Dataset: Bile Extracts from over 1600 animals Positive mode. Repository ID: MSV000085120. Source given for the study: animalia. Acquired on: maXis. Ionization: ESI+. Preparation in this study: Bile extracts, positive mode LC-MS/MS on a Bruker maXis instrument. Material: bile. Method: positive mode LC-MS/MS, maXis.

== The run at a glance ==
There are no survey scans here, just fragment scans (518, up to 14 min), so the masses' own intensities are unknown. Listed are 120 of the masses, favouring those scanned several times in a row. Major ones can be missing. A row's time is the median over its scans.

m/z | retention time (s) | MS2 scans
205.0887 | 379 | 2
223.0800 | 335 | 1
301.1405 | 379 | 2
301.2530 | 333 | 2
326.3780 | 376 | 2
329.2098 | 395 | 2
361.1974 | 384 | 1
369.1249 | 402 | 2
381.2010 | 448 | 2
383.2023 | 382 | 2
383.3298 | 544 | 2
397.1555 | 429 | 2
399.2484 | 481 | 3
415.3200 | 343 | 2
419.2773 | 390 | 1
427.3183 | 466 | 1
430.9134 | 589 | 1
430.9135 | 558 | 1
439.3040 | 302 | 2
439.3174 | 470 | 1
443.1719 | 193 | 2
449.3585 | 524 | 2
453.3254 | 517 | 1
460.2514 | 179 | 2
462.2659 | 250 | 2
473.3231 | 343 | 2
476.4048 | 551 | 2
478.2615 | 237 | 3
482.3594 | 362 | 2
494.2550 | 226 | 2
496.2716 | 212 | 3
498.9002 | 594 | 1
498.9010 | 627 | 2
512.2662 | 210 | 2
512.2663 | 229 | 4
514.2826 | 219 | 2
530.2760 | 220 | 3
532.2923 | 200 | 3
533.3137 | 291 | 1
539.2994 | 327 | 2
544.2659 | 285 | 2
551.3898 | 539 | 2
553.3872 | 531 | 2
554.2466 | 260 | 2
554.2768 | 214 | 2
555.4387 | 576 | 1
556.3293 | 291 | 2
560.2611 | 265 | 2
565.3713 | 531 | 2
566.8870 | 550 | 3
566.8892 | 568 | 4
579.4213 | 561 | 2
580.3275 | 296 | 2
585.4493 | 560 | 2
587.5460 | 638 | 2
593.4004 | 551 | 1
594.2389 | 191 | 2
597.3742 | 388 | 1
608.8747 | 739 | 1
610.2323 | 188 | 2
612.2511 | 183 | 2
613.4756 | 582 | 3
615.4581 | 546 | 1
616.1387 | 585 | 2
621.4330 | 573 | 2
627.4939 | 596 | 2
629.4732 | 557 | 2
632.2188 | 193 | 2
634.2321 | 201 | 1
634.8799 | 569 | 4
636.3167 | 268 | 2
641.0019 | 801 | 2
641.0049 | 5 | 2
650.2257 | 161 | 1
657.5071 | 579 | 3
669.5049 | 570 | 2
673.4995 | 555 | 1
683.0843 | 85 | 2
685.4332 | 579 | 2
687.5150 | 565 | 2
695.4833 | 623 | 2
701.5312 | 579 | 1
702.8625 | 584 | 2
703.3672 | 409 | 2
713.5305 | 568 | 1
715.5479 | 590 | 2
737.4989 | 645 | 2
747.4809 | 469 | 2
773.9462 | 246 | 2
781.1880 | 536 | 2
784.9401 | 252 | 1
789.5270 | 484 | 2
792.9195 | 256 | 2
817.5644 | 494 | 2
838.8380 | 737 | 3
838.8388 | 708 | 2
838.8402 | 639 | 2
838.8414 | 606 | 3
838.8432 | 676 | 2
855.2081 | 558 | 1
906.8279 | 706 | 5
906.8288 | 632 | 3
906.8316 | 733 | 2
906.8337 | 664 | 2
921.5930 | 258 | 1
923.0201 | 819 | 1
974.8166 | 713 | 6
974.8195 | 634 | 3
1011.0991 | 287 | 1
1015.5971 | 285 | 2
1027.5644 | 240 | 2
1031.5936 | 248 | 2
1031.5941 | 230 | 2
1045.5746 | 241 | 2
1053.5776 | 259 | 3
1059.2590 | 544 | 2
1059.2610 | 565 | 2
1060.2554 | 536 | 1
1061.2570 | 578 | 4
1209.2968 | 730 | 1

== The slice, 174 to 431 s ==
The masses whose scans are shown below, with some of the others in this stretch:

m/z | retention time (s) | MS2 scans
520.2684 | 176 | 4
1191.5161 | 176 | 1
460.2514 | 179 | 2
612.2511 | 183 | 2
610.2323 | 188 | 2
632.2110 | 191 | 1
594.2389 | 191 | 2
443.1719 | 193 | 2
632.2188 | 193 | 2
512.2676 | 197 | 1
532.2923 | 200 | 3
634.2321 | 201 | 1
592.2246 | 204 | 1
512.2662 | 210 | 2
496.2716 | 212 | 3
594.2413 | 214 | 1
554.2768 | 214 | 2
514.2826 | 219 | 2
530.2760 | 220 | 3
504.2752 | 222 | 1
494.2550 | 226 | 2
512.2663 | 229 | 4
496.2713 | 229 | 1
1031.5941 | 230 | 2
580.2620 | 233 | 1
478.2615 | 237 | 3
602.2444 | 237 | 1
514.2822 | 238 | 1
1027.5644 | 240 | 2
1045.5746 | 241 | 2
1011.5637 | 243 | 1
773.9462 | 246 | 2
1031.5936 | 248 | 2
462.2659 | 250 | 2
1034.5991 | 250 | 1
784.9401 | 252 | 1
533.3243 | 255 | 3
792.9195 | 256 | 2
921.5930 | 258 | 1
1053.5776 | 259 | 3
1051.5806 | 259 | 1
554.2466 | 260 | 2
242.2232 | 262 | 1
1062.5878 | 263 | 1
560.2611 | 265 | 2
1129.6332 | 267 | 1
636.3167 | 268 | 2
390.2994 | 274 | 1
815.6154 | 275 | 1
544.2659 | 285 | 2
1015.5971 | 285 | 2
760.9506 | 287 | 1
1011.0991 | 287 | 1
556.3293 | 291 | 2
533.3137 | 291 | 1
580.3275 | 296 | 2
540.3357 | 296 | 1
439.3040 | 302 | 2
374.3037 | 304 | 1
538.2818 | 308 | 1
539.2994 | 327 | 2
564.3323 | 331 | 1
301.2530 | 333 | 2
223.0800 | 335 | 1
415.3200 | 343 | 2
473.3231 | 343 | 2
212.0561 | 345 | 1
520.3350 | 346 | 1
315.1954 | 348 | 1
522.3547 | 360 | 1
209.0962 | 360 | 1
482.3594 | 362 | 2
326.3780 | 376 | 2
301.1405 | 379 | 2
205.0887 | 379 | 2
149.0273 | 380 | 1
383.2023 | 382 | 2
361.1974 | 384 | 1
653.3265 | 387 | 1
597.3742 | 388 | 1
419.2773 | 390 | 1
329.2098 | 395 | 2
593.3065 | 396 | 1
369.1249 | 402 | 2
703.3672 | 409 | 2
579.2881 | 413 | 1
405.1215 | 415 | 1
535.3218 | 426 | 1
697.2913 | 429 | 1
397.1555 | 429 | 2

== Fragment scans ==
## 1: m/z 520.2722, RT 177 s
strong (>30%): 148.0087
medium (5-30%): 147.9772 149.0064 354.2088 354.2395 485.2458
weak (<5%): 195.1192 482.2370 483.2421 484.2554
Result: Best ion formula, uncertain: C25H38N5O7+. This scan alone may not settle the call.

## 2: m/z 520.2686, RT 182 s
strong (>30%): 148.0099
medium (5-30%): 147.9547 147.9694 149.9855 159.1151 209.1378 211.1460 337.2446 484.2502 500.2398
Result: Ion C26H43NNaO6S+, likely [M+Na]+ of C26H43NO6S; structure open. Much of the strong signal is not assigned to this ion.

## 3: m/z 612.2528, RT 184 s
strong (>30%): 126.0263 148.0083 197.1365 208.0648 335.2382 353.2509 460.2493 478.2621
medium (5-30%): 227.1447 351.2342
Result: Best ion formula, uncertain: C26H46NO11S2+. Class: Steroids and steroid derivatives.
Peak formulas, by exact mass: 148.0083: C4H6NO3S+ | 197.1365: C12H21S+ | 208.0648: C7H14NO4S+ | 227.1447: C16H19O+ | 335.2382: C24H31O+

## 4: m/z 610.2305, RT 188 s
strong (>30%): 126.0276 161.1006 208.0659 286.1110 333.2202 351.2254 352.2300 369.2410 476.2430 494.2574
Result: The ion is C26H44NO11S2+. Class: Steroids and steroid derivatives.
Peak formulas, by exact mass: 161.1006: C8H17OS+ | 208.0659: C7H14NO4S+ | 333.2202: C24H29O+

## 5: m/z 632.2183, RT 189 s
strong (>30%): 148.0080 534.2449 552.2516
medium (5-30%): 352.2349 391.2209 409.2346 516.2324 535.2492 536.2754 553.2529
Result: Best ion formula, uncertain: C26H43NNaO11S2+. Class: Steroids and steroid derivatives. Another ion of the same compound would help confirm this.
Peak formulas, by exact mass: 148.0080: C4H6NO3S+

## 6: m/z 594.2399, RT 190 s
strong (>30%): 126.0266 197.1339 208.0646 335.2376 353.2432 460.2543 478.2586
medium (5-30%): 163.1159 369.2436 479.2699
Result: Ion C26H44NO10S2+, likely [M+H]+ of C26H43NO10S2; structure open. Class: Steroids and steroid derivatives.
Candidates for C26H43NO10S2 [M+H]+, with the chance of each: 0.06 CC(CCC(=O)NCCS(=O)(=O)O)C1CCC2C3C(=O)CC4CC(OS(=O)(=O)O)CCC4(C)C3CC(O)C12C (in silico) | 0.04 CC(CCC(=O)NCCS(=O)(=O)O)C1CCC2C3C(OS(=O)(=O)O)CC4CC(=O)CCC4(C)C3CC(O)C12C (in silico) | 0.90 other
Peak formulas, by exact mass: 163.1159: C8H19OS+ | 197.1339: C15H17+ | 208.0646: C7H14NO4S+ | 335.2376: C24H31O+ | 369.2436: C24H33O3+

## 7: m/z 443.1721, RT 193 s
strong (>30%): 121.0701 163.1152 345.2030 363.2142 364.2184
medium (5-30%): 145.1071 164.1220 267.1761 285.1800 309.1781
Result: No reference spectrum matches. No confident formula.

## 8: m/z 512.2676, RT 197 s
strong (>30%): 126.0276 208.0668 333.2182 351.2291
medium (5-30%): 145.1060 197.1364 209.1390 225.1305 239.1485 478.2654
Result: The ion is C26H42NO7S+. Class: Steroids and steroid derivatives.
Peak formulas, by exact mass: 145.1060: C8H17S+ | 197.1364: C12H21S+ | 209.1390: C9H21O5+ | 225.1305: C13H21OS+

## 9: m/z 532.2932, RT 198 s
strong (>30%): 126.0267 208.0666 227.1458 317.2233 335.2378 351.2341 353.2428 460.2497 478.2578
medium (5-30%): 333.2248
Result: Ion C26H46NO8S+, likely [M+H]+ of C26H45NO8S; structure open. Class: Steroids and steroid derivatives.
Peak formulas, by exact mass: 335.2378: C24H31O+

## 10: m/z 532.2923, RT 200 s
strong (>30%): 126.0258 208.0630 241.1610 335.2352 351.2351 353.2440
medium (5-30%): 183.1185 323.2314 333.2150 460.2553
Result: Ion C26H46NO8S+, likely [M+H]+ of C26H45NO8S; structure open. Class: Steroids and steroid derivatives.
Candidates for C26H45NO8S [M+H]+, with the chance of each: 0.11 CC(CCC(=O)NCCS(=O)(=O)O)C1CCC2C3C(O)CC4C(O)C(O)CCC4(C)C3CC(O)C12C | 0.09 CC(CCC(=O)NCCS(=O)(=O)O)C1CCC2(O)C3C(O)CC4CC(O)CC(O)C4(C)C3CCC12C | 0.07 CC(CCC(=O)NCCS(=O)(=O)O)C1C(O)CC2C3C(O)C(O)C4CC(O)CCC4(C)C3CCC21C (in silico) | 0.73 other
Peak formulas, by exact mass: 183.1185: C14H15+ | 208.0630: C10H10NO4+ | 241.1610: C17H21O+ | 460.2553: C26H38NO4S+

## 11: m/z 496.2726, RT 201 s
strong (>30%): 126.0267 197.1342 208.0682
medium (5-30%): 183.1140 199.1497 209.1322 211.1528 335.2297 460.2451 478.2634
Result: Ion C26H42NO6S+, likely [M+H]+ of C26H41NO6S; structure open. Class: Steroids and steroid derivatives.
Peak formulas, by exact mass: 197.1342: C15H17+ | 199.1497: C15H19+ | 209.1322: C16H17+ | 211.1528: C13H23S+ | 478.2634: C26H40NO5S+ (loss of H2O)

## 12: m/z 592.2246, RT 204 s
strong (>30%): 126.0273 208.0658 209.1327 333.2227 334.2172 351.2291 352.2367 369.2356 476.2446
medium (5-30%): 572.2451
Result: Best ion formula, uncertain: C26H42NO10S2+. Class: Steroids and steroid derivatives.
Peak formulas, by exact mass: 208.0658: C7H14NO4S+ | 209.1327: C16H17+ | 333.2227: C24H29O+ | 334.2172: C23H28NO+

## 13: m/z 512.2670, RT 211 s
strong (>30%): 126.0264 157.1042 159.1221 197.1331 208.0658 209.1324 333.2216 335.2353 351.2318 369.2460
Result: The ion is C26H42NO7S+. Class: Steroids and steroid derivatives.
Peak formulas, by exact mass: 157.1042: C9H17S+ | 159.1221: C9H19S+ | 197.1331: C15H17+ | 208.0658: C7H14NO4S+ | 209.1324: C16H17+ | 333.2216: C24H29O+ | 351.2318: C24H31O2+

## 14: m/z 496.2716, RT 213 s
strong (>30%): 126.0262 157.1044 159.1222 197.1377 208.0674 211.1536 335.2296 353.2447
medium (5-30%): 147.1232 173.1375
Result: Ion C26H42NO6S+, likely [M+H]+ of C26H41NO6S; structure open. Class: Steroids and steroid derivatives.
Peak formulas, by exact mass: 157.1044: C9H17S+ | 159.1222: C9H19S+ | 173.1375: C10H21S+ | 197.1377: C12H21S+ | 211.1536: C13H23S+

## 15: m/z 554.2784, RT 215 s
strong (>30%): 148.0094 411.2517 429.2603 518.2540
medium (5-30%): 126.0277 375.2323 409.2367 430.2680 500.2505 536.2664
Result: Best ion formula, uncertain: C26H45NNaO8S+. Class: Steroids and steroid derivatives.
Peak formulas, by exact mass: 429.2603: C24H38NaO5+ | 536.2664: C26H43NNaO7S+ (loss of H2O)

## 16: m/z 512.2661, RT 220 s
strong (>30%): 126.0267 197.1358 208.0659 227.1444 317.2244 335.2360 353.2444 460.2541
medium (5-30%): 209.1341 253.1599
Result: Ion C26H42NO7S+, likely [M+H]+ of C26H41NO7S; structure open. Class: Steroids and steroid derivatives. This scan alone may not settle the call.
Candidates for C26H41NO7S [M+H]+, with the chance of each: 0.10 CC(CCC(=O)NCCS(=O)(=O)O)C1CCC2C3C(=O)CC4CC(O)CCC4(C)C3CC(=O)C12C (in silico) | 0.90 other
Peak formulas, by exact mass: 197.1358: C12H21S+ | 208.0659: C7H14NO4S+ | 209.1341: C16H17+ | 227.1444: C16H19O+ | 253.1599: C18H21O+ | 335.2360: C24H31O+

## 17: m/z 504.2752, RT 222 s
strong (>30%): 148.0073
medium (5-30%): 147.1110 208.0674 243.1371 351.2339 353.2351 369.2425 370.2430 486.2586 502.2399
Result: Best ion formula, uncertain: C26H43NNaO5S+. Class: Steroids and steroid derivatives.
Candidates for C26H43NO5S [M+Na]+, with the chance of each: 0.39 CC(CCC(=O)NCCS(=O)(=O)O)C1CCC2C3CC=C4CC(O)CCC4(C)C3CCC12C | 0.61 other
Peak formulas, by exact mass: 148.0073: C4H6NO3S+ | 243.1371: C14H20NaO2+

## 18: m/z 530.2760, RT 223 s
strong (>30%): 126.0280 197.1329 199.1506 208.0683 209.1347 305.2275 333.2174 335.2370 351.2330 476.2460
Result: Ion C26H44NO8S+, likely [M+H]+ of C26H43NO8S; structure open. Class: Steroids and steroid derivatives.
Peak formulas, by exact mass: 197.1329: C15H17+ | 199.1506: C15H19+ | 209.1347: C16H17+ | 305.2275: C23H29+ | 335.2370: C24H31O+ | 351.2330: C24H31O2+

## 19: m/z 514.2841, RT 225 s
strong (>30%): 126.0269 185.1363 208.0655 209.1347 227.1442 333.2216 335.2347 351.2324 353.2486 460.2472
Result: Ion C26H44NO7S+, likely [M+H]+ of C26H43NO7S; structure open. Class: Steroids and steroid derivatives.
Candidates for C26H43NO7S [M+H]+, with the chance of each: 0.49 7-oxo-taurodeoxycholate, CC(CCC(=O)NCCS(=O)(=O)O)C1CCC2C3C(=O)CC4CC(O)CCC4(C)C3CC(O)C12C | 0.03 CC(CCC(=O)NCCS(=O)(=O)O)C1CCC23C4C(CC(O)C12C)C1(C)CCC(O)CC1CC43O | 0.48 other
Peak formulas, by exact mass: 185.1363: C11H21S+ | 208.0655: C7H14NO4S+ | 209.1347: C16H17+ | 227.1442: C16H19O+ | 333.2216: C24H29O+ | 351.2324: C24H31O2+ | 353.2486: C24H33O2+

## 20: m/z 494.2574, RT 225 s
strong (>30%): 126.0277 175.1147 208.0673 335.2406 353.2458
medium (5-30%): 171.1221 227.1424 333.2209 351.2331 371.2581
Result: Elutes with scan 16, and together they fit one molecule, C26H41NO7S, as [M+H]+ there and [M+H-H2O]+ here. The ion is then C26H40NO6S+.
Peak formulas, by exact mass: 171.1221: C10H19S+ | 175.1147: C9H19OS+ | 227.1424: C16H19O+ | 333.2209: C24H29O+ | 351.2331: C24H31O2+ | 371.2581: C24H35O3+

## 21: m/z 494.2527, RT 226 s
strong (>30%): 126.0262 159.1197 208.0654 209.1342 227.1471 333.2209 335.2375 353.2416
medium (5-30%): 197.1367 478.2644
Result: Appears at about the same time as scan 16, and together they fit one molecule, C26H41NO7S, as [M+H]+ there and [M+H-H2O]+ here. The ion is then C26H40NO6S+.
Peak formulas, by exact mass: 159.1197: C9H19S+ | 197.1367: C12H21S+ | 208.0654: C7H14NO4S+ | 209.1342: C16H17+ | 227.1471: C13H23OS+ | 333.2209: C24H29O+ | 335.2375: C24H31O+

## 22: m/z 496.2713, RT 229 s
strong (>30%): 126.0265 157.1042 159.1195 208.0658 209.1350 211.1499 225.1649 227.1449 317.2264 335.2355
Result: The ion is C26H42NO6S+. Class: Steroids and steroid derivatives.
Peak formulas, by exact mass: 157.1042: C9H17S+ | 208.0658: C7H14NO4S+ | 209.1350: C16H17+ | 211.1499: C16H19+ | 225.1649: C17H21+ | 227.1449: C16H19O+ | 317.2264: C24H29+

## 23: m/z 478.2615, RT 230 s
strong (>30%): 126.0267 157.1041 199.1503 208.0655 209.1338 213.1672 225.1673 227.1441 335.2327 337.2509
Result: Best ion formula, uncertain: C26H40NO5S+.
Peak formulas, by exact mass: 157.1041: C9H17S+ | 199.1503: C15H19+ | 208.0655: C7H14NO4S+ | 209.1338: C16H17+ | 213.1672: C13H25S+ | 225.1673: C14H25S+ | 227.1441: C16H19O+

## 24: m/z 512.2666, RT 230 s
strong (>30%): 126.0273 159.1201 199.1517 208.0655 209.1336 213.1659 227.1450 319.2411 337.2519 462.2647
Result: The ion is C26H42NO7S+. Class: Steroids and steroid derivatives.
Peak formulas, by exact mass: 159.1201: C9H19S+ | 199.1517: C12H23S+ | 208.0655: C7H14NO4S+ | 209.1336: C16H17+ | 213.1659: C16H21+ | 227.1450: C16H19O+ | 319.2411: C24H31+ | 337.2519: C24H33O+

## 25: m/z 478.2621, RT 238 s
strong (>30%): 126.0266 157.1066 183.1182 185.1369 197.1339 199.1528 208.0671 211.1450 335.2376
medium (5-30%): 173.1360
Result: The ion is C26H40NO5S+. Class: Steroids and steroid derivatives.
Peak formulas, by exact mass: 157.1066: C9H17S+ | 173.1360: C10H21S+ | 183.1182: C14H15+ | 185.1369: C11H21S+ | 197.1339: C15H17+ | 199.1528: C12H23S+ | 335.2376: C24H31O+

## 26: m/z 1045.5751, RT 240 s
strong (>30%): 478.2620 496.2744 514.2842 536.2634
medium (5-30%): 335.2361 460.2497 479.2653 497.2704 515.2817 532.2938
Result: Best ion formula, uncertain: C52H89N2O15S2+. Another ion of the same compound would help confirm this.
Peak formulas, by exact mass: 460.2497: C29H34NO4+

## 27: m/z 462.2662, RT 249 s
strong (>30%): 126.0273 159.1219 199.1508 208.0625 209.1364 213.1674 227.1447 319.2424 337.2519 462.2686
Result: Best ion formula, uncertain: C26H40NO4S+.
Peak formulas, by exact mass: 159.1219: C9H19S+ | 208.0625: C10H10NO4+ | 209.1364: C13H21S+ | 213.1674: C13H25S+ | 227.1447: C16H19O+ | 319.2424: C24H31+ | 337.2519: C24H33O+ | 462.2686: C26H40NO4S+ precursor

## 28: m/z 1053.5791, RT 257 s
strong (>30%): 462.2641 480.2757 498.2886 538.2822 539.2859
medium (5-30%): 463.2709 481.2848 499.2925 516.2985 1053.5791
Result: The ion is C52H90N2NaO14S2+. Class: Steroids and steroid derivatives.

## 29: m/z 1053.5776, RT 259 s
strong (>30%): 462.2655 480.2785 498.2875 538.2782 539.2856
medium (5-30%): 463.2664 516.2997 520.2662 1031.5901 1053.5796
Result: The ion is C52H90N2NaO14S2+.

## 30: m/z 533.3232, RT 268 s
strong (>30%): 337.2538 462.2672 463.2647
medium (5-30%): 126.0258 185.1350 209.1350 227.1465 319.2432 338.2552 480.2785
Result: Likely Taurocholic acid, CC(CCC(=O)NCCS(=O)(=O)O)C1CCC2C3C(O)CC4CC(O)CCC4(C)C3CC(O)C12C (C26H45NO7S, [M+NH4]+). Class: Steroids and steroid derivatives.
Candidates for C26H45NO7S [M+NH4]+, with the chance of each: 0.73 Taurocholic acid, CC(CCC(=O)NCCS(=O)(=O)O)C1CCC2C3C(O)CC4CC(O)CCC4(C)C3CC(O)C12C | 0.08 CC(CCC(=O)NCCS(=O)(=O)O)C1CCC2C3(O)CCC4CC(O)CCC4(C)C3CC(O)C12C | 0.03 CC1CC(O)CC2CC(O)C3C(CC(O)C4(C)C(C(C)CCC(=O)NCCS(=O)(=O)O)CCC34)C12 | 0.16 other
Peak formulas, by exact mass: 209.1350: C16H17+ | 227.1465: C13H23OS+ | 463.2647: C25H39N2O4S+ | 480.2785: C26H42NO5S+ (loss of 2 H2O + NH3)

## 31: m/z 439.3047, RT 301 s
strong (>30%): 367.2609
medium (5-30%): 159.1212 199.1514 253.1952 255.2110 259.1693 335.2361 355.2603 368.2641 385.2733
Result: Best ion formula, uncertain: C25H43O6+. Another ion of the same compound would help confirm this.

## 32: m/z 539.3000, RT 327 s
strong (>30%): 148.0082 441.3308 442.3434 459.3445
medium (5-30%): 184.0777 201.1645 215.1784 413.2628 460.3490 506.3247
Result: Best ion formula, uncertain: C27H48NaO7S+.

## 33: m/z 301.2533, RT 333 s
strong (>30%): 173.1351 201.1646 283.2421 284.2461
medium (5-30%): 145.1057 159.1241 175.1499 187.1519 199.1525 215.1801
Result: The ion is C21H33O+. Class: Steroids and steroid derivatives. This scan alone may not settle the call.
Peak formulas, by exact mass: 175.1499: C13H19+ | 201.1646: C15H21+ | 215.1801: C16H23+ (loss of C5H10O) | 283.2421: C21H31+ (loss of H2O)

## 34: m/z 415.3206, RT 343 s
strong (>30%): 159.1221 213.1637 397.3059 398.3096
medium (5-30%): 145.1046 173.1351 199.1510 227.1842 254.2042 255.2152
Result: The ion is C27H43O3+. This scan alone may not settle the call. Much of the strong signal is not assigned to this ion.

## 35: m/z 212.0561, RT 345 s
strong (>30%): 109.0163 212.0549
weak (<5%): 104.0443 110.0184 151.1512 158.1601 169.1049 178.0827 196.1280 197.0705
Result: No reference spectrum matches. Candidate ion formulas, none certain: C9H10NO5+ 0.14.

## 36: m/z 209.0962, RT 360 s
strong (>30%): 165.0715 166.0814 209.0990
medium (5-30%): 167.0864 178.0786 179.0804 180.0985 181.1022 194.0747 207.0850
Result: Best ion formula, uncertain: C15H13O+. This spectrum alone may not be enough to confirm it.
Peak formulas, by exact mass: 165.0715: C13H9+ (loss of C2H4O) | 181.1022: C14H13+ (loss of CO) | 209.0990: C15H13O+ precursor

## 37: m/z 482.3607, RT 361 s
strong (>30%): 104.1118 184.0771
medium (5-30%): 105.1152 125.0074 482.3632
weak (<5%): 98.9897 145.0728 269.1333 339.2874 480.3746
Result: The ion is C24H53NO6P+.

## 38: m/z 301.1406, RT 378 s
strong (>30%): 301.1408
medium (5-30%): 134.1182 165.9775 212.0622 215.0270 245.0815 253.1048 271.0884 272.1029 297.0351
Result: Ion C16H22NaO4+, likely [M+Na]+ of C16H22O4; structure open.

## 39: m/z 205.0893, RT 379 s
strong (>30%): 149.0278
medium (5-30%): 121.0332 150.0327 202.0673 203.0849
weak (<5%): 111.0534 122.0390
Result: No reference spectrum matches. Candidate ion formulas, none certain: C9H17O3S+ 0.63. If C9H17O3S+: peaks explained: 149.0278 C5H9O3S+, 121.0332 C4H9O2S+. Neutral losses: C4H8 to 149.0278.

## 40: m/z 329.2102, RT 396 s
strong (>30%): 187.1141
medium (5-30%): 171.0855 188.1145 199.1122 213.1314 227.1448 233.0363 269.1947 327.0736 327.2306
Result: Best ion formula, uncertain: C19H30NaO3+. Another ion of the same compound would help confirm this.
Peak formulas, by exact mass: 187.1141: C13H15O+ | 227.1448: C16H19O+

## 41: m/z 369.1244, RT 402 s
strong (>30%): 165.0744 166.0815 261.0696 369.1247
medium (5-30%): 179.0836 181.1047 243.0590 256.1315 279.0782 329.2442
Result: The ion is C21H22O4P+. This scan alone may not settle the call.

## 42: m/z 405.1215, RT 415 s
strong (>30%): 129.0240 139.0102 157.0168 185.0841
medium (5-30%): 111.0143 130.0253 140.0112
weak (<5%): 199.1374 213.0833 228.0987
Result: The ion is C22H23NaO4P+. Another ion of the same compound would help confirm this. Much of the strong signal is not assigned to this ion.

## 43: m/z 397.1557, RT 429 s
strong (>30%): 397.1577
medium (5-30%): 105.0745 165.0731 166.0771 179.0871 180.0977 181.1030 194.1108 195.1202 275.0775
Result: Ion C23H26O4P+, likely [M+H]+ of C23H25O4P; structure open.

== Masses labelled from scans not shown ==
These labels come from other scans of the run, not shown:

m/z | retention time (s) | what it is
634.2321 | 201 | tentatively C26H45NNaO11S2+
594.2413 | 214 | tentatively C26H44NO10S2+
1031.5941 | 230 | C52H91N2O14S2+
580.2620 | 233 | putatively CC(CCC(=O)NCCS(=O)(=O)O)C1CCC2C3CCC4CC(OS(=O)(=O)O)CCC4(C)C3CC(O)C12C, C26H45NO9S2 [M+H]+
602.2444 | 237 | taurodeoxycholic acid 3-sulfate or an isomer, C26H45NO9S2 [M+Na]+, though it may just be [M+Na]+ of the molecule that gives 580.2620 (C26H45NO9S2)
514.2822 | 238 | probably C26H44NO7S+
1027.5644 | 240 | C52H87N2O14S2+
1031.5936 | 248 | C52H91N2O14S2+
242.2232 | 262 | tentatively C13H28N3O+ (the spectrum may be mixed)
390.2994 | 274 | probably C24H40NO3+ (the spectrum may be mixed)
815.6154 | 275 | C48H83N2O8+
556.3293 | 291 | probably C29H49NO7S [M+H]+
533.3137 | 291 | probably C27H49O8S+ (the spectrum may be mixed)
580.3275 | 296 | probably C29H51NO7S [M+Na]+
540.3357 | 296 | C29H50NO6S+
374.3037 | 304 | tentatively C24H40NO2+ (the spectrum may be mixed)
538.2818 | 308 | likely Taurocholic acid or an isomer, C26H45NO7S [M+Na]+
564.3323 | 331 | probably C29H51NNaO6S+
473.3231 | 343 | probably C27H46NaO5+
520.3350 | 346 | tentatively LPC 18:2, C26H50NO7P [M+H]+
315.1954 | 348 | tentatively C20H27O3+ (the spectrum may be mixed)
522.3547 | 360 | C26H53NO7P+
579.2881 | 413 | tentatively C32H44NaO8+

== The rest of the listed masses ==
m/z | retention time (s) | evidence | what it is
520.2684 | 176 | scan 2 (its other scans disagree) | probably C26H43NO6S [M+Na]+ (the spectrum may be mixed)
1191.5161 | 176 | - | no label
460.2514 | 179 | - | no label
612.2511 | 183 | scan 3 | tentatively C26H46NO11S2+
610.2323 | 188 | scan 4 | C26H44NO11S2+
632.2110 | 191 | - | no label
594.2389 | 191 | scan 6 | probably C26H43NO10S2 [M+H]+
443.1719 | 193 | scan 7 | no label
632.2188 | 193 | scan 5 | tentatively C26H43NNaO11S2+
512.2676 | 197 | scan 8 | C26H42NO7S+
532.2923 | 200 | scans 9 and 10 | probably C26H45NO8S [M+H]+
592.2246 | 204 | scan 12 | tentatively C26H42NO10S2+
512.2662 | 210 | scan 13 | C26H42NO7S+
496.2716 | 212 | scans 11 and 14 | probably C26H41NO6S [M+H]+
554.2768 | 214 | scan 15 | tentatively C26H45NNaO8S+
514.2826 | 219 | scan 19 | probably C26H43NO7S [M+H]+
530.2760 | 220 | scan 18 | probably C26H43NO8S [M+H]+
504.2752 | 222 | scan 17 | tentatively C26H43NNaO5S+
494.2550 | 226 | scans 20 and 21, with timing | probably [M+H-H2O]+ of the molecule that gives 512.2663 (C26H41NO7S)
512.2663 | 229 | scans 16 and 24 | probably C26H41NO7S [M+H]+
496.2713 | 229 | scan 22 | C26H42NO6S+
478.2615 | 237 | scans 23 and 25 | tentatively C26H40NO5S+
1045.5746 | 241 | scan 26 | tentatively C52H89N2O15S2+
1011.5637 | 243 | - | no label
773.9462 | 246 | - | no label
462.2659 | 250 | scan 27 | tentatively C26H40NO4S+
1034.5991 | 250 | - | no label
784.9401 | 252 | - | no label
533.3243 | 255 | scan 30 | likely Taurocholic acid, C26H45NO7S [M+NH4]+
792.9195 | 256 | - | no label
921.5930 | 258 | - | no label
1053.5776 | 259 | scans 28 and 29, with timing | probably [2M+Na]+ of the molecule that gives 533.3243 (likely Taurocholic acid)
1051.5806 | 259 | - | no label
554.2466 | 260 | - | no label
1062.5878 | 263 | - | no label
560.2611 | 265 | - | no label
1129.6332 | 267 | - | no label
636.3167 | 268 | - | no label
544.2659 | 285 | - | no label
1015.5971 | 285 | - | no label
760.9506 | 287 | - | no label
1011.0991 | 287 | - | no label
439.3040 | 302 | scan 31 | tentatively C25H43O6+
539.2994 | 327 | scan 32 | tentatively C27H48NaO7S+
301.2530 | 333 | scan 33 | probably C21H33O+
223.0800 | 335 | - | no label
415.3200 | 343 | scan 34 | probably C27H43O3+ (the spectrum may be mixed)
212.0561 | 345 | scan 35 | no label
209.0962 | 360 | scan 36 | tentatively C15H13O+
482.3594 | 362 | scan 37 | probably C24H53NO6P+
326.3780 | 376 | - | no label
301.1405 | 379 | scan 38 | probably C16H22O4 [M+Na]+
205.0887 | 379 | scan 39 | no label
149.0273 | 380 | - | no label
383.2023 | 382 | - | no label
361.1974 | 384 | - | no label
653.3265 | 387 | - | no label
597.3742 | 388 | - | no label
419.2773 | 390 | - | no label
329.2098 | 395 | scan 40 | tentatively C19H30NaO3+
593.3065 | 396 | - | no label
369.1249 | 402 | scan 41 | probably C21H22O4P+
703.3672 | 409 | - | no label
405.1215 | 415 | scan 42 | probably C22H23NaO4P+ (the spectrum may be mixed)
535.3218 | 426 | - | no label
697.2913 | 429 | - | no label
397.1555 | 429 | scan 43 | probably C23H25O4P [M+H]+

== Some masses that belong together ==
- At 229 s, 2 masses probably come from one molecule, C26H41NO7S: 512.2663 [M+H]+ and 494.2550 [M+H-H2O]+.
- At 255 s, 2 masses probably come from one molecule, likely Taurocholic acid (C26H45NO7S): 533.3243 [M+NH4]+ and 1053.5776 [2M+Na]+.